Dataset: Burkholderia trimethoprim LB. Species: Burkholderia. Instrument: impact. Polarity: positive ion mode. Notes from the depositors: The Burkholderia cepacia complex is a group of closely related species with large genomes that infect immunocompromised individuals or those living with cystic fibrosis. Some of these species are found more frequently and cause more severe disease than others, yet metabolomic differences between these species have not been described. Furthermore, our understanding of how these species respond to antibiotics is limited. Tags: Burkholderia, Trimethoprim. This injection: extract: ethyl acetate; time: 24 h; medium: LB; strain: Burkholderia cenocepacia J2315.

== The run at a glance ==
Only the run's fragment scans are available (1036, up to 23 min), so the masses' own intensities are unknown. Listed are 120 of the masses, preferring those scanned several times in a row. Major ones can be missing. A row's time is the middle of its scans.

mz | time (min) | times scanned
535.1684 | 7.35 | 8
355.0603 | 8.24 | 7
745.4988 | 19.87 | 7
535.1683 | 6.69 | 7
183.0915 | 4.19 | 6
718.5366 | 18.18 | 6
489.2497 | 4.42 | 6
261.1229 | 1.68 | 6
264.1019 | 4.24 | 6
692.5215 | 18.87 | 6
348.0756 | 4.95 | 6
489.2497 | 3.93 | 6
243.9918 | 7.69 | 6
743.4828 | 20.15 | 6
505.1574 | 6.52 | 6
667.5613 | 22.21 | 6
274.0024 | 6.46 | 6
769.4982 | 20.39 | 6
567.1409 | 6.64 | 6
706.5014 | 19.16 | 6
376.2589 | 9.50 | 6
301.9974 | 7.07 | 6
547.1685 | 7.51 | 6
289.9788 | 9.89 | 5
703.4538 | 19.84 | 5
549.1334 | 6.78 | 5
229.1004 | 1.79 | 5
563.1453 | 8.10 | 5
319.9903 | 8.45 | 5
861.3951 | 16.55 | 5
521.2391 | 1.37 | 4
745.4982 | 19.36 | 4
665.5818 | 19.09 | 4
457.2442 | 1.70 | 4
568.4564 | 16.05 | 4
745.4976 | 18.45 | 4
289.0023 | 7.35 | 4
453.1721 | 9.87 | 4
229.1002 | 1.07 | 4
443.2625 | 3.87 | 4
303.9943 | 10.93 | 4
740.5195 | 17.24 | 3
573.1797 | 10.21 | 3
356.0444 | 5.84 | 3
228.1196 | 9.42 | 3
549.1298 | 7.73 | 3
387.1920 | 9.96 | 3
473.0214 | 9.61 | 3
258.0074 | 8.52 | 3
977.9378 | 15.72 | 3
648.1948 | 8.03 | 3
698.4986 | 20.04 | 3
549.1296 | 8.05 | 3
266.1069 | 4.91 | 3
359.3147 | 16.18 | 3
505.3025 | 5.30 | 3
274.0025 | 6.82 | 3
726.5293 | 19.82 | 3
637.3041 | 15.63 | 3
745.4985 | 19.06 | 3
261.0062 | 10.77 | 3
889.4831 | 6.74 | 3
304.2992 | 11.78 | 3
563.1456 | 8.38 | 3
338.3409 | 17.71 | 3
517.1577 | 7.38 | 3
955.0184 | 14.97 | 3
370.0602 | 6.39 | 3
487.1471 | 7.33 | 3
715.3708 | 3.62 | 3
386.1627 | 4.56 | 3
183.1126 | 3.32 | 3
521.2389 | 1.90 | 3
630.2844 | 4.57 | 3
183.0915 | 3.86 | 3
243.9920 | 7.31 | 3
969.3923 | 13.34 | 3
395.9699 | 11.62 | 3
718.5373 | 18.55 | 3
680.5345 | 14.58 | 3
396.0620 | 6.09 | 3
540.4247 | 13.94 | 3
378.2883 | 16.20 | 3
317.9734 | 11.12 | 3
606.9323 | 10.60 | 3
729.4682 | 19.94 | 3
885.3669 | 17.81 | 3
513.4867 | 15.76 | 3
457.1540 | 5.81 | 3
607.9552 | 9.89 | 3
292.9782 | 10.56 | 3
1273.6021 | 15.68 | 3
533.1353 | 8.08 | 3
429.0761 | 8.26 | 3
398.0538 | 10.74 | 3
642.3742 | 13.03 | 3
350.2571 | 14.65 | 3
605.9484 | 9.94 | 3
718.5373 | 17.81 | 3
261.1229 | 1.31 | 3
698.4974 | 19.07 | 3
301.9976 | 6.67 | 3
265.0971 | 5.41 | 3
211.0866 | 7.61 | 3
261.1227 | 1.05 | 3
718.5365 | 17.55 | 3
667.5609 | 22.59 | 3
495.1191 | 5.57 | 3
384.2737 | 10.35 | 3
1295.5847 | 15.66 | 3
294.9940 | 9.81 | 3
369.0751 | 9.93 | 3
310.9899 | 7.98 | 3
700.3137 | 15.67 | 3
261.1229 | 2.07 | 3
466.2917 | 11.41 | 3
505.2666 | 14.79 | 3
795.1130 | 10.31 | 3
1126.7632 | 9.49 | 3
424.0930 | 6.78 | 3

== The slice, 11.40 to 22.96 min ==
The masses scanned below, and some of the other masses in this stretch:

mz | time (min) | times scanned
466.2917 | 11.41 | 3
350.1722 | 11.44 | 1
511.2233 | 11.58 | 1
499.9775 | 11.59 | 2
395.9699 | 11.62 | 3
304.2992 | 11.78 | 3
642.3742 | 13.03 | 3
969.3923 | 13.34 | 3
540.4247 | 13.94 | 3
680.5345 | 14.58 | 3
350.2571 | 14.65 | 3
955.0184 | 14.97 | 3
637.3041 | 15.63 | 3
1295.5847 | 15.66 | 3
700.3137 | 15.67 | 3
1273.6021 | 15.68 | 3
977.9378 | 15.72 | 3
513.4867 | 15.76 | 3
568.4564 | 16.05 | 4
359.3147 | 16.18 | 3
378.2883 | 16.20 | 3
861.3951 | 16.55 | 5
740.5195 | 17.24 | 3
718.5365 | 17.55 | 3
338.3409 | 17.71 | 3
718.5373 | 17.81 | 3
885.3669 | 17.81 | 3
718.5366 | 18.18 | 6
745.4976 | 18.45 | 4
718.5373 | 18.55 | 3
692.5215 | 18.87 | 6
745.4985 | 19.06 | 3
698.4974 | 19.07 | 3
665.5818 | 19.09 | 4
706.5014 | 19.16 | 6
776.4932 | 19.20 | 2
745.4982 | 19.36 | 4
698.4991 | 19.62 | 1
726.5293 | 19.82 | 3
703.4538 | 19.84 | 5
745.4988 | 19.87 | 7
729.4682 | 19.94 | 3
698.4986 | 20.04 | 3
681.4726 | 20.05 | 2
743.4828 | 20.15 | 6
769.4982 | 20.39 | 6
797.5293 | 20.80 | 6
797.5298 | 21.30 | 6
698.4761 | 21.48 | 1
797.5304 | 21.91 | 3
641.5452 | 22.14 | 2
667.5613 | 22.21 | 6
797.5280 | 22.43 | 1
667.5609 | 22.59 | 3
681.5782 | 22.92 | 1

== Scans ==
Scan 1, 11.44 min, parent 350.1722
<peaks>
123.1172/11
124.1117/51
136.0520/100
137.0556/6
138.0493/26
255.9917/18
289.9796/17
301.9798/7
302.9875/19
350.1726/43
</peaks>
Ion formula probably C20H25NNaO3+. Another ion of the same compound would help confirm this.
Fragment ions: 123.1172 C9H15+ | 124.1117 C8H14N+ | 136.0520 C8H8O2+• | 350.1726 C20H25NNaO3+ (precursor)

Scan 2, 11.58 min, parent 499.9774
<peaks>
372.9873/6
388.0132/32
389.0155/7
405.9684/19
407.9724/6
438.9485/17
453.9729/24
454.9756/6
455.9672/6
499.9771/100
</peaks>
Reads as inorganic or metal-containing ion.

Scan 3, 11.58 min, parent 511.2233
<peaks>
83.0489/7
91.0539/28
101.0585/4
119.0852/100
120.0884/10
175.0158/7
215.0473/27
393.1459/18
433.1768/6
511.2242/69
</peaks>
Ion formula probably C29H36O6P+.
Fragment ions: 83.0489 C5H7O+ | 91.0539 C7H7+ | 119.0852 C9H11+ | 175.0158 C6H8O4P+ | 215.0473 C9H12O4P+ | 433.1768 C23H30O6P+ (loss of C6H6) | 511.2242 C29H36O6P+ (precursor)
Structure candidates for C29H35O6P [M+H]+, most likely first: CC(C)(c1ccccc1)c1ccc(OP2(=O)OCC(CO)(CO)CO2)c(C(C)(C)c2ccccc2)c1 (in silico): 0.10 | something else: 0.90

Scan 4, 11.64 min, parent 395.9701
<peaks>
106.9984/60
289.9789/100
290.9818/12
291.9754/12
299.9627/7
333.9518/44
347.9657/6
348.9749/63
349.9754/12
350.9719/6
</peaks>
Reads as inorganic or metal-containing ion.

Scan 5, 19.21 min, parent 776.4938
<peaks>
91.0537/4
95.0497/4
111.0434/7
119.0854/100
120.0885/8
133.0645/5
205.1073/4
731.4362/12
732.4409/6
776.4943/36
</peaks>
Neutral losses: C2H7N to 731.4362. Small ions: 119.0854 C9H11+. No formula scored well. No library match.

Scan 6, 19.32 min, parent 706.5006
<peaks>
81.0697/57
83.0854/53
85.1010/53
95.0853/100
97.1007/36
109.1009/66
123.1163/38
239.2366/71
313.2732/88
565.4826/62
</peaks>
[M+H]+ of C37H72NO9P; a weak lead is CCCCCCCCCCCCCCCC(=O)NCCOP(=O)(O)OCC(COC(=O)CCCCC)OC(=O)CCCCCCCCC or something close to it. Likely class: Glycerophospholipids.
Fragment ions: 81.0697 C6H9+ | 83.0854 C6H11+ | 85.1010 C6H13+ | 95.0853 C7H11+ | 97.1007 C7H13+ | 109.1009 C8H13+ | 123.1163 C9H15+ | 239.2366 C16H31O+ | 313.2732 C19H37O3+ | 565.4826 C35H65O5+ (loss of C2H8NO4P)

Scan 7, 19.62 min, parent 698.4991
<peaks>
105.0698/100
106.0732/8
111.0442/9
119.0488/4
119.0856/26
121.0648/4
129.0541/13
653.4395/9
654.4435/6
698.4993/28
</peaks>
Likely formula C42H64O7 ([M+NH4]+, ion C42H68NO7+). This scan alone may not settle the call.
Fragment ions: 105.0698 C8H9+ | 111.0442 C6H7O2+ | 119.0856 C9H11+ | 121.0648 C8H9O+ | 129.0541 C6H9O3+ | 653.4395 C40H61O7+ (loss of C2H7N) | 698.4993 C42H68NO7+ (precursor)
Structure candidates for C42H64O7 [M+NH4]+, most likely first: CCCCCCCCCCCCCCCCCC(=O)OCC(O)C1OC(c2ccc(C)c(C)c2)OC2COC(c3ccc(C)c(C)c3)OC21: 0.34 | something else: 0.66

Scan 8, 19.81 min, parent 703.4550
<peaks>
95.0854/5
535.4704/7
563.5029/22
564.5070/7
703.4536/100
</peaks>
Ion formula probably C42H64NaO7+. Another ion of the same compound would help confirm this.

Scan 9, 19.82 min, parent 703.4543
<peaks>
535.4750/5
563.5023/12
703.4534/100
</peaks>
Ion formula probably C42H64NaO7+. Another ion of the same compound would help confirm this.

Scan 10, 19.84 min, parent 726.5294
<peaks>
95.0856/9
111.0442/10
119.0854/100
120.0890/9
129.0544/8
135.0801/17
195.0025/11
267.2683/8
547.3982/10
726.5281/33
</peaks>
Small ions: 119.0854 C9H11+, 111.0442 C6H7O2+, 95.0856 C7H11+. No formula scored well. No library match.

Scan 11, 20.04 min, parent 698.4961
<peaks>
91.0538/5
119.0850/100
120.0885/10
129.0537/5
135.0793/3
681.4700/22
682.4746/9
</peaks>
Likely formula C42H64O7 ([M+NH4]+, ion C42H68NO7+).
Fragment ions: 91.0538 C7H7+ | 119.0850 C9H11+ | 129.0537 C6H9O3+ | 681.4700 C42H65O7+ (loss of NH3)
Structure candidates for C42H64O7 [M+NH4]+, most likely first: CCCCCCCCCCCCCCCCCC(=O)OCC(O)C1OC(c2ccc(C)c(C)c2)OC2COC(c3ccc(C)c(C)c3)OC21: 0.33 | something else: 0.67

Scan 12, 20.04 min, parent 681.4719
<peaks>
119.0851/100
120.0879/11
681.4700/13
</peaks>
Elutes with scan 11, and the two masses fit one molecule, C42H64O7, as [M+NH4]+ there and [M+H]+ here. That would make the ion C42H65O7+.
Fragment ions: 119.0851 C9H11+ | 681.4700 C42H65O7+ (precursor)

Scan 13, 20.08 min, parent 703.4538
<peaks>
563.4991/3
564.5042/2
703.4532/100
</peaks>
Ion formula probably C42H64NaO7+. Another ion of the same compound would help confirm this.

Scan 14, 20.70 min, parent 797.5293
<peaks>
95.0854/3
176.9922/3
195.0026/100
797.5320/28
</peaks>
Ion formula probably C42H79NaO10P+.
Fragment ions: 195.0026 C3H9NaO6P+ | 797.5320 C42H79NaO10P+ (precursor)

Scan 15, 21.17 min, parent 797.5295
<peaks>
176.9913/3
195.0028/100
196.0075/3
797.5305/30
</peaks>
Ion formula probably C42H79NaO10P+.
Fragment ions: 195.0028 C3H9NaO6P+ | 797.5305 C42H79NaO10P+ (precursor)

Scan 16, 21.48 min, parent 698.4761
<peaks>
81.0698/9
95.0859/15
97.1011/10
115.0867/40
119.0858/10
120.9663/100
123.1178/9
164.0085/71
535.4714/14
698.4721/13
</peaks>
Ion formula C36H70NNaO8P+; adduct and structure open.

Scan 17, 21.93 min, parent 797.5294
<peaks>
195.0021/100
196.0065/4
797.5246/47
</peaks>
Ion formula probably C42H79NaO10P+.
Fragment ions: 195.0021 C3H9NaO6P+ | 797.5246 C42H79NaO10P+ (precursor)

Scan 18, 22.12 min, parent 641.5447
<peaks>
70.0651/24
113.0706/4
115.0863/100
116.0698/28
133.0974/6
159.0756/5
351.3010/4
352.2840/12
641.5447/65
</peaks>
Likely formula C37H72N2O6 ([M+H]+, ion C37H73N2O6+). Likely class: Carboxylic acids and derivatives.
Fragment ions: 70.0651 C4H8N+ | 113.0706 C5H9N2O+ | 115.0863 C5H11N2O+ | 116.0698 C5H10NO2+ | 133.0974 C5H13N2O2+ | 159.0756 C6H11N2O3+ | 351.3010 C21H39N2O2+ | 352.2840 C21H38NO3+ | 641.5447 C37H73N2O6+ (precursor)

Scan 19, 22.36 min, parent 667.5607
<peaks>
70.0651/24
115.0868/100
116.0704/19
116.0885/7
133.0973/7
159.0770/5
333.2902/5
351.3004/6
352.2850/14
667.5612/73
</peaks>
Likely formula C39H74N2O6 ([M+H]+, ion C39H75N2O6+). Likely class: Carboxylic acids and derivatives.
Fragment ions: 70.0651 C4H8N+ | 115.0868 C5H11N2O+ | 116.0704 C5H10NO2+ | 133.0973 C5H13N2O2+ | 159.0770 C6H11N2O3+ | 333.2902 C21H37N2O+ | 351.3004 C21H39N2O2+ | 352.2850 C21H38NO3+ | 667.5612 C39H75N2O6+ (precursor)
Structure candidates for C39H74N2O6 [M+H]+, most likely first: CCCCCCC=CCCCCCCCC(O)CC(=O)OC(CCCCCCCCCCCCC)CC(=O)NC(CCCN)C(=O)O (in silico): 0.11 | something else: 0.89

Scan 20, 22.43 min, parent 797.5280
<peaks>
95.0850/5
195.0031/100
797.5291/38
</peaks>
Ion formula probably C42H79NaO10P+.
Fragment ions: 95.0850 C7H11+ | 195.0031 C3H9NaO6P+ | 797.5291 C42H79NaO10P+ (precursor)

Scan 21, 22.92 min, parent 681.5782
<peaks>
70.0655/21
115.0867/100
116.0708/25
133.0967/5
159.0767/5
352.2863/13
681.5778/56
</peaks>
[M+H]+ of C40H76N2O6; a weak lead is CCCCCCCCCCCCCC(CC(=O)NC(CCCN)C(=O)O)OC(=O)CC(O)CCCCCCCC1CC1CCCCCC or something close to it. Likely class: Carboxylic acids and derivatives.
Fragment ions: 70.0655 C4H8N+ | 115.0867 C5H11N2O+ | 116.0708 C5H10NO2+ | 133.0967 C5H13N2O2+ | 159.0767 C6H11N2O3+ | 681.5778 C40H77N2O6+ (precursor)

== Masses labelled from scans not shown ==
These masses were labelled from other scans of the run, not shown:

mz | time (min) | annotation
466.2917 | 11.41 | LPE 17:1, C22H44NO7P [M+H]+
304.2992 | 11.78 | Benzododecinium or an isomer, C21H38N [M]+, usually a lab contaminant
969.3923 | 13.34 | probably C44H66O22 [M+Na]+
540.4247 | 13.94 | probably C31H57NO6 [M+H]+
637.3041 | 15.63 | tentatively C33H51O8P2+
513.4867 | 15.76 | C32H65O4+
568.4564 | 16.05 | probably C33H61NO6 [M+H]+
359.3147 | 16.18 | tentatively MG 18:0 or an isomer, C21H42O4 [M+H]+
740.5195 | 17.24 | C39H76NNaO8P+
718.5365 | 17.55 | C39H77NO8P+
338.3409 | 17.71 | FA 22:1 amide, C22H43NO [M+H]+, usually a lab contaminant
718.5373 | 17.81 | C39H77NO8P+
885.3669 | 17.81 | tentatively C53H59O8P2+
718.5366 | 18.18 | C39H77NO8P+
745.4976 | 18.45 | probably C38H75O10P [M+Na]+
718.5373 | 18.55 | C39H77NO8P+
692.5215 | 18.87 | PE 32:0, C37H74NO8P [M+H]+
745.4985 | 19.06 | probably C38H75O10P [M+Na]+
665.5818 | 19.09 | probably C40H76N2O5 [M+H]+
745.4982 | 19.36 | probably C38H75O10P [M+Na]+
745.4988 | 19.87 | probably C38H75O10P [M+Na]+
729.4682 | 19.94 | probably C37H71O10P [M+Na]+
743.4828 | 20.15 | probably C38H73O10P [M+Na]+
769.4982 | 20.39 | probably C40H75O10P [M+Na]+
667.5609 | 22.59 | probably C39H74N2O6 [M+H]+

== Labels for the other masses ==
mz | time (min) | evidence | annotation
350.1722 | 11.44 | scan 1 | tentatively C20H25NNaO3+
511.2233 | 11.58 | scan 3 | tentatively C29H36O6P+
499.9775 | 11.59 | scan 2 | probably an inorganic or metal-containing ion
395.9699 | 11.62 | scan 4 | probably an inorganic or metal-containing ion
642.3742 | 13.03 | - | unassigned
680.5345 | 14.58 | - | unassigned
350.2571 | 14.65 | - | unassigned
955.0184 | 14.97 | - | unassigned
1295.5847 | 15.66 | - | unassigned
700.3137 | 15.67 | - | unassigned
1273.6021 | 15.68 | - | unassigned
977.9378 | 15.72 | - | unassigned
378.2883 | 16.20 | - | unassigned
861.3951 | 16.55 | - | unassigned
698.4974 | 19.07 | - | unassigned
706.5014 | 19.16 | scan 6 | tentatively CCCCCCCCCCCCCCCC(=O)NCCOP(=O)(O)OCC(COC(=O)CCCCC)OC(=O)CCCCCCCCC or an isomer, C37H72NO9P [M+H]+
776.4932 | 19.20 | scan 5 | unassigned
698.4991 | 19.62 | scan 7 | probably C42H64O7 [M+NH4]+
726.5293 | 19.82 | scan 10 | unassigned
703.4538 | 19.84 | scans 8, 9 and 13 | tentatively C42H64NaO7+
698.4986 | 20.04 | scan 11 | probably C42H64O7 [M+NH4]+
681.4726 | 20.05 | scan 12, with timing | probably [M+H]+ of the molecule that gives 698.4986 (C42H64O7)
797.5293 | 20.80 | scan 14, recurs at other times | tentatively C42H79NaO10P+ (perhaps background, or a peak's tail)
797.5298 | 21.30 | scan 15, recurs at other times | tentatively C42H79NaO10P+ (perhaps background, or a peak's tail)
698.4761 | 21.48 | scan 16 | probably C36H70NNaO8P+
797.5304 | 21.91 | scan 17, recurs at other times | tentatively C42H79NaO10P+ (perhaps background, or a peak's tail)
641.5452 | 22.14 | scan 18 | probably C37H72N2O6 [M+H]+
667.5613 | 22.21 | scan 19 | probably C39H74N2O6 [M+H]+
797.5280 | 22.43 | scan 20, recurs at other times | tentatively C42H79NaO10P+ (perhaps background, or a peak's tail)
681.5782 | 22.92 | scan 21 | tentatively CCCCCCCCCCCCCC(CC(=O)NC(CCCN)C(=O)O)OC(=O)CC(O)CCCCCCCC1CC1CCCCCC or an isomer, C40H76N2O6 [M+H]+

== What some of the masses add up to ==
- At 20.04 min, 2 masses probably come from one molecule, C42H64O7: 698.4986 [M+NH4]+ and 681.4726 [M+H]+.